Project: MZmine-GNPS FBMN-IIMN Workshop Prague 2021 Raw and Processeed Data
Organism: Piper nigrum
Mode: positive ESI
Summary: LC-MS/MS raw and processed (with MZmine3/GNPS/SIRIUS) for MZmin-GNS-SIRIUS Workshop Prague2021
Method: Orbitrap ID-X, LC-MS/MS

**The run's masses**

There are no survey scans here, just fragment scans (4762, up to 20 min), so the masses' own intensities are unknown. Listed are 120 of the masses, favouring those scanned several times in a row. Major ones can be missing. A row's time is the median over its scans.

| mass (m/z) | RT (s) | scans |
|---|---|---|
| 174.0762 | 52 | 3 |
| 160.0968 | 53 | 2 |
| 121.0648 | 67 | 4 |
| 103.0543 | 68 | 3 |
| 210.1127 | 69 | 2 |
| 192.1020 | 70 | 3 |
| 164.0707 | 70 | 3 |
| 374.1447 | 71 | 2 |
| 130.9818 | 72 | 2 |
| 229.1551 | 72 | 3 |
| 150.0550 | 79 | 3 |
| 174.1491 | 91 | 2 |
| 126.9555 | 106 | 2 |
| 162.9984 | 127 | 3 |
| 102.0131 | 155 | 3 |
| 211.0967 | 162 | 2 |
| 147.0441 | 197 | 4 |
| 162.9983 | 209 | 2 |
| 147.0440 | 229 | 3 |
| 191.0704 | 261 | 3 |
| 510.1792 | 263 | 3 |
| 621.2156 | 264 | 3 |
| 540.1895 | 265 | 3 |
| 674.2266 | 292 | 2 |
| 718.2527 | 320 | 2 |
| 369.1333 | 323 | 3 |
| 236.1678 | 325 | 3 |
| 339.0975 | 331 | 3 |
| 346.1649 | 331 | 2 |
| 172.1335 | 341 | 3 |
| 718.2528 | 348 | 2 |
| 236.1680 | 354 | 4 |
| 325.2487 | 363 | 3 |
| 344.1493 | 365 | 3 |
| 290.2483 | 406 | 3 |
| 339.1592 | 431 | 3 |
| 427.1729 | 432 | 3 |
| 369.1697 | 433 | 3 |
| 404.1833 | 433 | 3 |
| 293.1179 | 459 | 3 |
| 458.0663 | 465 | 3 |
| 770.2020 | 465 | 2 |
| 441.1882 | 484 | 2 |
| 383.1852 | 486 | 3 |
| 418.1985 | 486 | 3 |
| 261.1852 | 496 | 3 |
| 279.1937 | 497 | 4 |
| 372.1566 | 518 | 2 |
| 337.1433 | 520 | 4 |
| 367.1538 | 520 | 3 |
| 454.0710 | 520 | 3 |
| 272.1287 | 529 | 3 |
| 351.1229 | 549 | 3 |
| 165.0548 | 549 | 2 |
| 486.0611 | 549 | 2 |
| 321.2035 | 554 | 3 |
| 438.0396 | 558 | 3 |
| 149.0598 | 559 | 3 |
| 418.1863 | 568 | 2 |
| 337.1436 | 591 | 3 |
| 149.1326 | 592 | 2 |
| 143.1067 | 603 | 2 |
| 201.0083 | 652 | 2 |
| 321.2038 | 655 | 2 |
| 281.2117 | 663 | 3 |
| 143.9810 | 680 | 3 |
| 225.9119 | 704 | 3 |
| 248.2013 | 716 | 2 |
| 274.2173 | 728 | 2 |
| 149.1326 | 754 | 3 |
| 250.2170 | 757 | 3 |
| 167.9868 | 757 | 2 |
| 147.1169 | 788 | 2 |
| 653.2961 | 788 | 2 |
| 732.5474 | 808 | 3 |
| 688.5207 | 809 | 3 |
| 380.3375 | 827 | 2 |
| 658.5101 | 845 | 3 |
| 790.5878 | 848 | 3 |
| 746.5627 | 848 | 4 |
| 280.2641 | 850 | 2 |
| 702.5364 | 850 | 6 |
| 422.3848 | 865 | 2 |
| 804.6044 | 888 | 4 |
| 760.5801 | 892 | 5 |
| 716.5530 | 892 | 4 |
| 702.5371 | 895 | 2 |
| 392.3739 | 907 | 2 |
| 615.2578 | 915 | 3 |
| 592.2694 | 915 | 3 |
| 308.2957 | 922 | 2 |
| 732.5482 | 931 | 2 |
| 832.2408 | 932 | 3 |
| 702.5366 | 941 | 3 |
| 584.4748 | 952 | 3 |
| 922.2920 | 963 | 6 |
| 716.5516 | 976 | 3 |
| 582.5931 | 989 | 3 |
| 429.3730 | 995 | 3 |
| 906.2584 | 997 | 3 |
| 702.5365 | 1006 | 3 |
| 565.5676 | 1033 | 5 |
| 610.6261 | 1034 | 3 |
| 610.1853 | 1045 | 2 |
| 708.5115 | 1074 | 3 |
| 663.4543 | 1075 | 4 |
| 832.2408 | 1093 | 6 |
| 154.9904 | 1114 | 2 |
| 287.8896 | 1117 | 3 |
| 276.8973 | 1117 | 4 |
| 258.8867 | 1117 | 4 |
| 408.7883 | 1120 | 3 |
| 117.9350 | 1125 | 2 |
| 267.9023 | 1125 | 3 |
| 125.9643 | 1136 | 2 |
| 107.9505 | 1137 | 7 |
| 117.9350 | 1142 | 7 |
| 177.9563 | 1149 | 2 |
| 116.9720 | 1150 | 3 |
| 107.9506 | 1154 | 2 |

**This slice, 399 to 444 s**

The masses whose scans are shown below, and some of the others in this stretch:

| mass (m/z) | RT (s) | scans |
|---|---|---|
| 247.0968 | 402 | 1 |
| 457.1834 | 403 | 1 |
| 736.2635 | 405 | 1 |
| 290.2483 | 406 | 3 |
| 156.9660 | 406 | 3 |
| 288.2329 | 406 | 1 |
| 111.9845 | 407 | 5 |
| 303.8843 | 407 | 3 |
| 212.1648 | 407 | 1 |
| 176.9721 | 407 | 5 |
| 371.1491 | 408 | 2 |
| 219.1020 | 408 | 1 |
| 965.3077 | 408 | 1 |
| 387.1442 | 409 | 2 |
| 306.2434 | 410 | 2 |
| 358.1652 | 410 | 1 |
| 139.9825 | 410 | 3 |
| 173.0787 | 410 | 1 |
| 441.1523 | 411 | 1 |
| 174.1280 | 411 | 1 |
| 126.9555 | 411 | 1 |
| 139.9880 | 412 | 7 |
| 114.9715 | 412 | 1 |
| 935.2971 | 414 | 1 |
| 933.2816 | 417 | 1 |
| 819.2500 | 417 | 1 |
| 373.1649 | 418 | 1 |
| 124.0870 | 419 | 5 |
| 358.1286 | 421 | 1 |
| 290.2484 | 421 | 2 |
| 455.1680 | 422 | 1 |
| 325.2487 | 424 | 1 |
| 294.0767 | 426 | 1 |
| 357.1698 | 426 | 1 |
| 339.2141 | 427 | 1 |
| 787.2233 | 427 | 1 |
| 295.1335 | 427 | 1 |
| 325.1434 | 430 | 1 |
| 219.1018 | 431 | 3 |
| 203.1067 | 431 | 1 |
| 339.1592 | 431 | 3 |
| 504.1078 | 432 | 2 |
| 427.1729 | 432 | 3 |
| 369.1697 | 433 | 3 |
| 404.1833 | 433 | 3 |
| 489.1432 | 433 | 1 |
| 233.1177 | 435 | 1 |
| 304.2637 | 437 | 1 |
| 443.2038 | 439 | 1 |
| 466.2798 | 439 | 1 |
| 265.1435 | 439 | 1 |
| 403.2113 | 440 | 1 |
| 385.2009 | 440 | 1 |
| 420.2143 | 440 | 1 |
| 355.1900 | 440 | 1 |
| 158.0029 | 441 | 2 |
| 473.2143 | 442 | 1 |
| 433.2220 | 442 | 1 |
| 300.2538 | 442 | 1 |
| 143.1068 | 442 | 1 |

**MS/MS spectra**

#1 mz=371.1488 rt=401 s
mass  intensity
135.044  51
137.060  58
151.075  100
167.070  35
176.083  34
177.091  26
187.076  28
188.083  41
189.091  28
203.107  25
Composition C21H23O6+; not identified further.
Fragment ions: 135.044 C8H7O2+; 137.060 C8H9O2+; 151.075 C9H11O2+; 167.070 C9H11O3+; 176.083 C11H12O2+•; 177.091 C11H13O2+; 187.076 C12H11O2+; 188.083 C12H12O2+•; 189.091 C12H13O2+; 203.107 C13H15O2+

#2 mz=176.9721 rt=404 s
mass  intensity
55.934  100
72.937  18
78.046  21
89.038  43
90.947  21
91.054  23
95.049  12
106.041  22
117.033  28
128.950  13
Likely inorganic or metal-containing ion.

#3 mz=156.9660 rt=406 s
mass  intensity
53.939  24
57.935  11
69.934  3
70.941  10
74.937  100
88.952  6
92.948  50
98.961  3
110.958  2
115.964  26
Likely inorganic or metal-containing ion.

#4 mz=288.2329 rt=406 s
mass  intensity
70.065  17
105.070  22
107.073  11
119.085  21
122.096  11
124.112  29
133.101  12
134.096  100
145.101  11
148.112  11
Ion formula probably C19H30NO+. This ion alone may not settle the call.
Fragment ions: 70.065 C4H8N+; 105.070 C8H9+; 107.073 C7H9N+•; 119.085 C9H11+; 122.096 C8H12N+; 124.112 C8H14N+; 133.101 C10H13+; 134.096 C9H12N+; 145.101 C11H13+; 148.112 C10H14N+

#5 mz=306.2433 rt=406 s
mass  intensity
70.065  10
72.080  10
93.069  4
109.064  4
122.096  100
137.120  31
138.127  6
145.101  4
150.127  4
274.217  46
Composition C19H32NO2+; not identified further.
Fragment ions: 70.065 C4H8N+; 72.080 C4H10N+; 93.069 C7H9+; 122.096 C8H12N+; 138.127 C9H16N+; 274.217 C18H28NO+ loss of CH4O

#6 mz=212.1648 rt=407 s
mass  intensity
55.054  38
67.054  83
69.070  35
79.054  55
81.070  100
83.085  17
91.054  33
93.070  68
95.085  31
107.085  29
Composition C12H22NO2+; not identified further.
Fragment ions: 55.054 C4H7+; 67.054 C5H7+; 69.070 C5H9+; 79.054 C6H7+; 81.070 C6H9+; 83.085 C6H11+; 91.054 C7H7+; 93.070 C7H9+; 95.085 C7H11+; 107.085 C8H11+
Candidates, with the chance of each: 12-amino-12-oxododecanoic acid, NC(=O)CCCCCCCCCCC(=O)O as [M+H-H2O]+ (in silico) (0.06); azacyclotridecane-2,13-dione, O=C1CCCCCCCCCCC(=O)N1 as [M+H]+ (0.06); not listed (0.88)

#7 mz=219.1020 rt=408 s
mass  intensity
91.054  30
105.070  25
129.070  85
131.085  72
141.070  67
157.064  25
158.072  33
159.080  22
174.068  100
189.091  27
Composition C13H15O3+; not identified further.
Fragment ions: 91.054 C7H7+; 105.070 C8H9+; 129.070 C10H9+ loss of C3H6O3; 131.085 C10H11+ loss of C3H4O3; 141.070 C11H9+ loss of C2H6O3; 157.064 C11H9O+ loss of C2H6O2; 158.072 C11H10O+•; 159.080 C11H11O+ loss of C2H4O2; 174.068 C11H10O2+•; 189.091 C12H13O2+ loss of CH2O

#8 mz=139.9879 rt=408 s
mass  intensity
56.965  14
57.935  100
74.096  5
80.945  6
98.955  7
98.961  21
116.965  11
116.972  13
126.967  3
Likely inorganic or metal-containing ion.

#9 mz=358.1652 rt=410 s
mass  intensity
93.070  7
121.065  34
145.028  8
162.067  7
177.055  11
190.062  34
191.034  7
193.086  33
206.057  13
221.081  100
Composition C20H24NO5+; not identified further. Class: Cinnamic acids and derivatives.
Fragment ions: 93.070 C7H9+; 121.065 C8H9O+; 145.028 C9H5O2+; 177.055 C10H9O3+; 190.062 C11H10O3+•; 191.034 C10H7O4+; 193.086 C11H13O3+; 206.057 C11H10O4+•; 221.081 C12H13O4+

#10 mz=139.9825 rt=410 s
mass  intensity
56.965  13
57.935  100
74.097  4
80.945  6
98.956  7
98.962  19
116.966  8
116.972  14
Likely inorganic or metal-containing ion.

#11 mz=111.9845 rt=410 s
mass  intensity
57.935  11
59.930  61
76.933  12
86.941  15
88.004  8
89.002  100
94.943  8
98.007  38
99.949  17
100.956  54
Likely inorganic or metal-containing ion.

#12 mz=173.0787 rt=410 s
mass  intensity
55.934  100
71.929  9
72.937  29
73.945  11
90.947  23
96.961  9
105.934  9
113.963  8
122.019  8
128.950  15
Likely inorganic or metal-containing ion.

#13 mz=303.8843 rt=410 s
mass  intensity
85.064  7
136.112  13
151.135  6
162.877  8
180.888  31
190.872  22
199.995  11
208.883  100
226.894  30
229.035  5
Likely inorganic or metal-containing ion.

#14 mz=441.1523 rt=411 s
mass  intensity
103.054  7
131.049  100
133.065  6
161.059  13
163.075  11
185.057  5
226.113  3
Ion C22H26NaO8+, likely [M+Na]+ of C22H26O8; structure open.
Fragment ions: 103.054 C8H7+; 131.049 C9H7O+; 133.065 C9H9O+; 161.059 C10H9O2+; 163.075 C10H11O2+; 185.057 C10H10NaO2+

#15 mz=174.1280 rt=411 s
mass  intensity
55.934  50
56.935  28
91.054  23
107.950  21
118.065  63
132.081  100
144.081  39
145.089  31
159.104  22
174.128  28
Ion C12H16N+, likely [M+H]+ of C12H15N; structure open.
Fragment ions: 91.054 C7H7+ loss of C5H9N; 118.065 C8H8N+ loss of C4H8; 132.081 C9H10N+ loss of C3H6; 144.081 C10H10N+ loss of C2H6; 145.089 C10H11N+•; 159.104 C11H13N+•; 174.128 C12H16N+ (precursor)
Candidates for C12H15N [M+H]+, with the chance of each: 2,2,4-Trimethyl-1,2-dihydroquinoline, CC1=CC(C)(C)Nc2ccccc21 (0.46); 2,2,3-trimethyl-1H-quinoline, CC1=Cc2ccccc2NC1(C)C (0.06); not listed (0.48)

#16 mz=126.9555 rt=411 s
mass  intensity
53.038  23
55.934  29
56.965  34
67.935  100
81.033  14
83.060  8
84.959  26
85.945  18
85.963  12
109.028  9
Likely inorganic or metal-containing ion.

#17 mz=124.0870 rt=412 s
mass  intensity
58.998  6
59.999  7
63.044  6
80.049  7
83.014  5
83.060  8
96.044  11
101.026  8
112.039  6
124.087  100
Composition C6H10N3+; not identified further. A better scan would help confirm this.

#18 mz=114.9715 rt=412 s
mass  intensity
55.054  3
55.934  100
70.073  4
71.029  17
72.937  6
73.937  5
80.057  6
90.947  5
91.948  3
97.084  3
Probably not a sample metabolite as such: iron adduct ion, FeC2H5NO+.

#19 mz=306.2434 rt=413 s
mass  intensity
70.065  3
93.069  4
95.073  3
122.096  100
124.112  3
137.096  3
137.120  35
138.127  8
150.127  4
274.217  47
Composition C19H32NO2+; not identified further.
Fragment ions: 93.069 C7H9+; 122.096 C8H12N+; 138.127 C9H16N+; 274.217 C18H28NO+ loss of CH4O

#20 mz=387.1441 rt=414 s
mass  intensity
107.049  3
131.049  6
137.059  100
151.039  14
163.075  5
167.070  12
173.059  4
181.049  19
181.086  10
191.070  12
Composition C21H23O7+; not identified further.
Fragment ions: 131.049 C9H7O+; 137.059 C8H9O2+; 151.039 C8H7O3+; 163.075 C10H11O2+; 167.070 C9H11O3+; 173.059 C11H9O2+; 181.049 C9H9O4+; 181.086 C10H13O3+; 191.070 C11H11O3+

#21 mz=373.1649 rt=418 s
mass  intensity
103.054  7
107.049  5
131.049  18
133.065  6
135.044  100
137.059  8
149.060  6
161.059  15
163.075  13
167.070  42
Composition C21H25O6+; not identified further.
Fragment ions: 103.054 C8H7+; 107.049 C7H7O+; 131.049 C9H7O+; 133.065 C9H9O+; 135.044 C8H7O2+; 137.059 C8H9O2+; 149.060 C9H9O2+; 161.059 C10H9O2+; 163.075 C10H11O2+; 167.070 C9H11O3+

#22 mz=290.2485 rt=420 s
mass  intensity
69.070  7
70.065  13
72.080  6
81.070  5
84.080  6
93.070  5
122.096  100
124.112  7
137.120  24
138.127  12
Ion formula probably C19H32NO+.
Fragment ions: 69.070 C5H9+; 70.065 C4H8N+; 72.080 C4H10N+; 81.070 C6H9+; 84.080 C5H10N+; 93.070 C7H9+; 122.096 C8H12N+; 124.112 C8H14N+; 138.127 C9H16N+

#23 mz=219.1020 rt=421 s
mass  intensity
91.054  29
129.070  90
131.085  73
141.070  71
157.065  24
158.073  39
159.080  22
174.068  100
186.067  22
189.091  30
Composition C13H15O3+; not identified further.
Fragment ions: 91.054 C7H7+; 129.070 C10H9+ loss of C3H6O3; 131.085 C10H11+ loss of C3H4O3; 141.070 C11H9+ loss of C2H6O3; 157.065 C11H9O+ loss of C2H6O2; 158.073 C11H10O+•; 159.080 C11H11O+ loss of C2H4O2; 174.068 C11H10O2+•; 186.067 C12H10O2+•; 189.091 C12H13O2+ loss of CH2O

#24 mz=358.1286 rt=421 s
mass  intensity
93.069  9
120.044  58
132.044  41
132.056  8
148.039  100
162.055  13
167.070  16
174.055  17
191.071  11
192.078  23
Ion C19H20NO6+, likely [M+H]+ of C19H19NO6; structure open.
Fragment ions: 93.069 C7H9+; 120.044 C7H6NO+; 132.044 C8H6NO+; 148.039 C8H6NO2+; 162.055 C9H8NO2+; 167.070 C9H11O3+; 174.055 C10H8NO2+; 191.071 C11H11O3+; 192.078 C11H12O3+•

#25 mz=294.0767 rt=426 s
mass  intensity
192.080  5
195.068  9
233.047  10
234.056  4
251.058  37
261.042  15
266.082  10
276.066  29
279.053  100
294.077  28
Ion C17H12NO4+, likely [M+H]+ of C17H11NO4; structure open.
Fragment ions: 192.080 C14H10N+; 251.058 C15H9NO3+•; 266.082 C16H12NO3+ loss of CO; 276.066 C17H10NO3+ loss of H2O; 279.053 C16H9NO4+•; 294.077 C17H12NO4+ (precursor)

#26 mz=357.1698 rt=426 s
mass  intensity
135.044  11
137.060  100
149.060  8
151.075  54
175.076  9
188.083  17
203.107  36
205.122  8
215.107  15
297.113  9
Composition C21H25O5+; not identified further.
Fragment ions: 135.044 C8H7O2+; 137.060 C8H9O2+; 149.060 C9H9O2+; 151.075 C9H11O2+; 175.076 C11H11O2+; 188.083 C12H12O2+•; 203.107 C13H15O2+; 205.122 C13H17O2+

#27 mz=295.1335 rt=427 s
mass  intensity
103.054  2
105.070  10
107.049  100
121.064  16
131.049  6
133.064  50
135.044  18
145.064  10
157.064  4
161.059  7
Composition C19H19O3+; not identified further.
Fragment ions: 105.070 C8H9+; 107.049 C7H7O+; 121.064 C8H9O+; 131.049 C9H7O+; 133.064 C9H9O+; 135.044 C8H7O2+; 145.064 C10H9O+; 161.059 C10H9O2+

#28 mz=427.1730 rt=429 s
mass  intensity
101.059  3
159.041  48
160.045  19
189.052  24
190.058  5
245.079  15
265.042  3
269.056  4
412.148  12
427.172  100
Ion C22H28NaO7+, likely [M+Na]+ of C22H28O7; structure open.
Fragment ions: 101.059 C5H9O2+; 159.041 C8H8NaO2+; 189.052 C9H10NaO3+; 245.079 C12H14NaO4+; 412.148 C21H25NaO7+•; 427.172 C22H28NaO7+ (precursor)
Candidates for C22H28O7 [M+Na]+, with the chance of each: dihydroclusin, COc1cc(CC(CO)C(CO)Cc2ccc3c(c2)OCO3)cc(OC)c1OC (0.44); not listed (0.56)

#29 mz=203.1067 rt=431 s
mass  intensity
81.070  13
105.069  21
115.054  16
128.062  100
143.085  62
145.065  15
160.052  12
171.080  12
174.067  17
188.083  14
Composition C13H15O2+; not identified further.
Fragment ions: 81.070 C6H9+; 105.069 C8H9+ loss of C5H6O2; 115.054 C9H7+ loss of C4H8O2; 128.062 C10H8+•; 143.085 C11H11+ loss of C2H4O2; 145.065 C10H9O+ loss of C3H6O; 160.052 C10H8O2+•; 171.080 C12H11O+ loss of CH4O; 174.067 C11H10O2+•; 188.083 C12H12O2+•

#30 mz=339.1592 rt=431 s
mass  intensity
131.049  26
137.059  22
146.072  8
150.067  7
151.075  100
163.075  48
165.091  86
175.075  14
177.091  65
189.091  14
Composition C21H23O4+; not identified further.
Fragment ions: 131.049 C9H7O+; 137.059 C8H9O2+; 151.075 C9H11O2+; 163.075 C10H11O2+; 165.091 C10H13O2+; 175.075 C11H11O2+; 177.091 C11H13O2+; 189.091 C12H13O2+

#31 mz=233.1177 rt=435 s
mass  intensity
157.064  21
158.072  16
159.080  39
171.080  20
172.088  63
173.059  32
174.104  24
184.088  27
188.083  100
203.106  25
Composition C14H17O3+; not identified further.
Fragment ions: 157.064 C11H9O+ loss of C3H8O2; 158.072 C11H10O+•; 159.080 C11H11O+ loss of C3H6O2; 171.080 C12H11O+ loss of C2H6O2; 172.088 C12H12O+•; 173.059 C11H9O2+ loss of C3H8O; 174.104 C12H14O+•; 184.088 C13H12O+•; 188.083 C12H12O2+•; 203.106 C13H15O2+ loss of CH2O

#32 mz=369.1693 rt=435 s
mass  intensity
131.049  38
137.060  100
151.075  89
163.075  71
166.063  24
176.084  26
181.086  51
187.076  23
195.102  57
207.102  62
Composition C22H25O5+; not identified further.
Fragment ions: 131.049 C9H7O+; 137.060 C8H9O2+; 151.075 C9H11O2+; 163.075 C10H11O2+; 166.063 C9H10O3+•; 176.084 C11H12O2+•; 181.086 C10H13O3+; 187.076 C12H11O2+; 195.102 C11H15O3+; 207.102 C12H15O3+

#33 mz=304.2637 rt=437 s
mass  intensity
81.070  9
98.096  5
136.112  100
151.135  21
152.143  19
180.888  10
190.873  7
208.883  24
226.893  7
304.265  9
Composition C20H34NO+; not identified further.
Fragment ions: 81.070 C6H9+; 98.096 C6H12N+; 136.112 C9H14N+; 152.143 C10H18N+; 304.265 C20H34NO+ (precursor)

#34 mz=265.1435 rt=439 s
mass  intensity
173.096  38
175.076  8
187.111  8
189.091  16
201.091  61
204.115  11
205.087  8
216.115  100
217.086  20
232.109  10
Composition C15H21O4+; not identified further.
Fragment ions: 173.096 C12H13O+ loss of C3H8O3; 175.076 C11H11O2+ loss of C4H10O2; 187.111 C13H15O+ loss of C2H6O3; 189.091 C12H13O2+ loss of C3H8O2; 201.091 C13H13O2+; 204.115 C13H16O2+•; 216.115 C14H16O2+•; 217.086 C13H13O3+; 232.109 C14H16O3+•

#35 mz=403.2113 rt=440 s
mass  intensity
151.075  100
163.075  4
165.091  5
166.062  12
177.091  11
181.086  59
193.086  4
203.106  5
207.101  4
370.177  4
Ion C23H31O6+, likely [M+H]+ of C23H30O6; structure open.
Fragment ions: 151.075 C9H11O2+; 165.091 C10H13O2+; 166.062 C9H10O3+•; 177.091 C11H13O2+; 181.086 C10H13O3+; 193.086 C11H13O3+; 203.106 C13H15O2+; 207.101 C12H15O3+
Candidates, with the chance of each: COc1ccc(CC2COCC2Cc2cc(OC)c(OC)c(OC)c2)cc1OC as [M+H]+ (in silico) (0.21); COc1ccc(CC(CO)C(CO)Cc2cc(OC)c(OC)c(OC)c2)cc1OC as [M+H-H2O]+ (0.04); not listed (0.75)

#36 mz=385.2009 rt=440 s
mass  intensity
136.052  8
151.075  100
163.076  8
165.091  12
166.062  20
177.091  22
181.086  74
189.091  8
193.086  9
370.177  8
Elutes with scan 35, and together they fit one molecule, C23H30O6, as [M+H]+ there and [M+H-H2O]+ here. That would make the ion C23H29O5+.
Fragment ions: 151.075 C9H11O2+; 163.076 C10H11O2+; 165.091 C10H13O2+; 166.062 C9H10O3+•; 177.091 C11H13O2+; 181.086 C10H13O3+; 189.091 C12H13O2+; 193.086 C11H13O3+

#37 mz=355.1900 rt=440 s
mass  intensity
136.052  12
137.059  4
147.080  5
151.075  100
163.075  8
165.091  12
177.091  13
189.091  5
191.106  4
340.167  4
Composition C22H27O4+; not identified further.
Fragment ions: 136.052 C8H8O2+•; 137.059 C8H9O2+; 147.080 C10H11O+; 151.075 C9H11O2+; 163.075 C10H11O2+; 165.091 C10H13O2+; 177.091 C11H13O2+; 189.091 C12H13O2+

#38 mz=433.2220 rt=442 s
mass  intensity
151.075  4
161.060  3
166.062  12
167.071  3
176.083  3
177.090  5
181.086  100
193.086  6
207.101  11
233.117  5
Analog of Methyl 2,2'-di-O-methylstenosporate (CCCCCc1cc(OC(=O)c2c(CCC)cc(OC)cc2OC)cc(OC)c1C(=O)OC); mass difference -26.0157, -C2H2. Ion C24H33O7+, neutral C24H32O7. The formula is firmer than the structure.
Fragment ions: 151.075 C9H11O2+; 161.060 C10H9O2+; 166.062 C9H10O3+•; 181.086 C10H13O3+; 207.101 C12H15O3+

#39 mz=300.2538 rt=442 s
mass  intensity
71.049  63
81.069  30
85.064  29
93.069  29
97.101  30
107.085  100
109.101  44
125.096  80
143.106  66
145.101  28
Ion C17H34NO3+, likely [M+NH4]+ of C17H30O3; structure open.
Fragment ions: 71.049 C4H7O+; 81.069 C6H9+; 85.064 C5H9O+; 93.069 C7H9+; 97.101 C7H13+; 107.085 C8H11+; 109.101 C8H13+; 125.096 C8H13O+; 143.106 C8H15O2+; 145.101 C11H13+

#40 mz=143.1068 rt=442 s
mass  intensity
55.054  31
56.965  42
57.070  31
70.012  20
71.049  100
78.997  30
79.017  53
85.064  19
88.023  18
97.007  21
Composition C8H15O2+; not identified further.
Fragment ions: 55.054 C4H7+ loss of C4H8O2; 57.070 C4H9+ loss of C4H6O2; 71.049 C4H7O+ loss of C4H8O; 85.064 C5H9O+ loss of C3H6O

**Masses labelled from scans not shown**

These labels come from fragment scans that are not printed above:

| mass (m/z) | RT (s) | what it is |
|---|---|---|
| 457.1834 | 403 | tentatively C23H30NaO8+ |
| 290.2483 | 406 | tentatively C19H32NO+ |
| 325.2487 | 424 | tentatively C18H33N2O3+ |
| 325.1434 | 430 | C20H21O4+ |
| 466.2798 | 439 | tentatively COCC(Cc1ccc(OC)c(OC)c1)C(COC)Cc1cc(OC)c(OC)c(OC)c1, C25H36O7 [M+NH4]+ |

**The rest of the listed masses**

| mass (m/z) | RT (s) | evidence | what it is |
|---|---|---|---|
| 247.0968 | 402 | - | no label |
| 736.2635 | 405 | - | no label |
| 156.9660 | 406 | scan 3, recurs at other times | probably an inorganic or metal-containing ion (perhaps background, or a peak's tail) |
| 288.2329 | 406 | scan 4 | tentatively C19H30NO+ |
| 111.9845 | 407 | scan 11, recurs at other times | probably an inorganic or metal-containing ion (perhaps background, or a peak's tail) |
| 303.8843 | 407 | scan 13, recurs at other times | probably an inorganic or metal-containing ion (perhaps background, or a peak's tail) |
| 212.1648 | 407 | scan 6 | C12H22NO2+ |
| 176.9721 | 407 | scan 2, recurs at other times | probably an inorganic or metal-containing ion (perhaps background, or a peak's tail) |
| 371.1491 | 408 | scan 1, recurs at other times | C21H23O6+ (perhaps background, or a peak's tail) |
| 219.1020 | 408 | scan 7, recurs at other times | C13H15O3+ (perhaps background, or a peak's tail) |
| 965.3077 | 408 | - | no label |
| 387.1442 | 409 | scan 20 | C21H23O7+ |
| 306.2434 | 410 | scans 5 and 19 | C19H32NO2+ |
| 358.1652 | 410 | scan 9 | C20H24NO5+ |
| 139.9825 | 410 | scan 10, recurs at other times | probably an inorganic or metal-containing ion (perhaps background, or a peak's tail) |
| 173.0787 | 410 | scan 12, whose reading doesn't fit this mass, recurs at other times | no label (perhaps background, or a peak's tail) |
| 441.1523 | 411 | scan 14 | probably C22H26O8 [M+Na]+ |
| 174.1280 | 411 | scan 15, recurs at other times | probably C12H15N [M+H]+ (perhaps background, or a peak's tail) |
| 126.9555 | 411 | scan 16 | probably an inorganic or metal-containing ion |
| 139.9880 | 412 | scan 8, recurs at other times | probably an inorganic or metal-containing ion (perhaps background, or a peak's tail) |
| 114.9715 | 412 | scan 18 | probably an iron adduct ion |
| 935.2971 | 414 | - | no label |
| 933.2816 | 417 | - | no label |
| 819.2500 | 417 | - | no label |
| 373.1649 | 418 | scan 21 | C21H25O6+ |
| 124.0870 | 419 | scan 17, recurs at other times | probably C6H10N3+ (perhaps background, or a peak's tail) |
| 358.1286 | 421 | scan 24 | probably C19H19NO6 [M+H]+ |
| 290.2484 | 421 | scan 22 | tentatively C19H32NO+ |
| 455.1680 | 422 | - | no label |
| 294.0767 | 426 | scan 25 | probably C17H11NO4 [M+H]+ |
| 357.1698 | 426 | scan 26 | C21H25O5+ |
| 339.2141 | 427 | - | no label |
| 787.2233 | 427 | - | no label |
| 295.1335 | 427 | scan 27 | C19H19O3+ |
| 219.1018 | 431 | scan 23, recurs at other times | C13H15O3+ (perhaps background, or a peak's tail) |
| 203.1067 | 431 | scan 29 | C13H15O2+ |
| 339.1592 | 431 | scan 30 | C21H23O4+ |
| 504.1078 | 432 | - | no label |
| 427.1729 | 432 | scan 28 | probably C22H28O7 [M+Na]+ |
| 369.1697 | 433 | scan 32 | C22H25O5+ |
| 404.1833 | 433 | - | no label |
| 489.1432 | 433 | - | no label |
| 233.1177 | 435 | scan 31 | C14H17O3+ |
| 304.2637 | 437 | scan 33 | C20H34NO+ |
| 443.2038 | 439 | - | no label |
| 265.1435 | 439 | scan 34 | C15H21O4+ |
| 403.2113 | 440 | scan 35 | probably C23H30O6 [M+H]+ |
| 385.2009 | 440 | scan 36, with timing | probably [M+H-H2O]+ of the molecule that gives 403.2113 (C23H30O6) |
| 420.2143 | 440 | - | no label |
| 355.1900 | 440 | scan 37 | C22H27O4+ |
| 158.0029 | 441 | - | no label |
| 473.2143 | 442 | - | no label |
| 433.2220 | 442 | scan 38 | C24H33O7+ |
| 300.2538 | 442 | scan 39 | probably C17H30O3 [M+NH4]+ |
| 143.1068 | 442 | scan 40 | C8H15O2+ |

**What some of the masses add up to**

- At 440 s, 2 masses probably come from one molecule, C23H30O6: 403.2113 [M+H]+ and 385.2009 [M+H-H2O]+.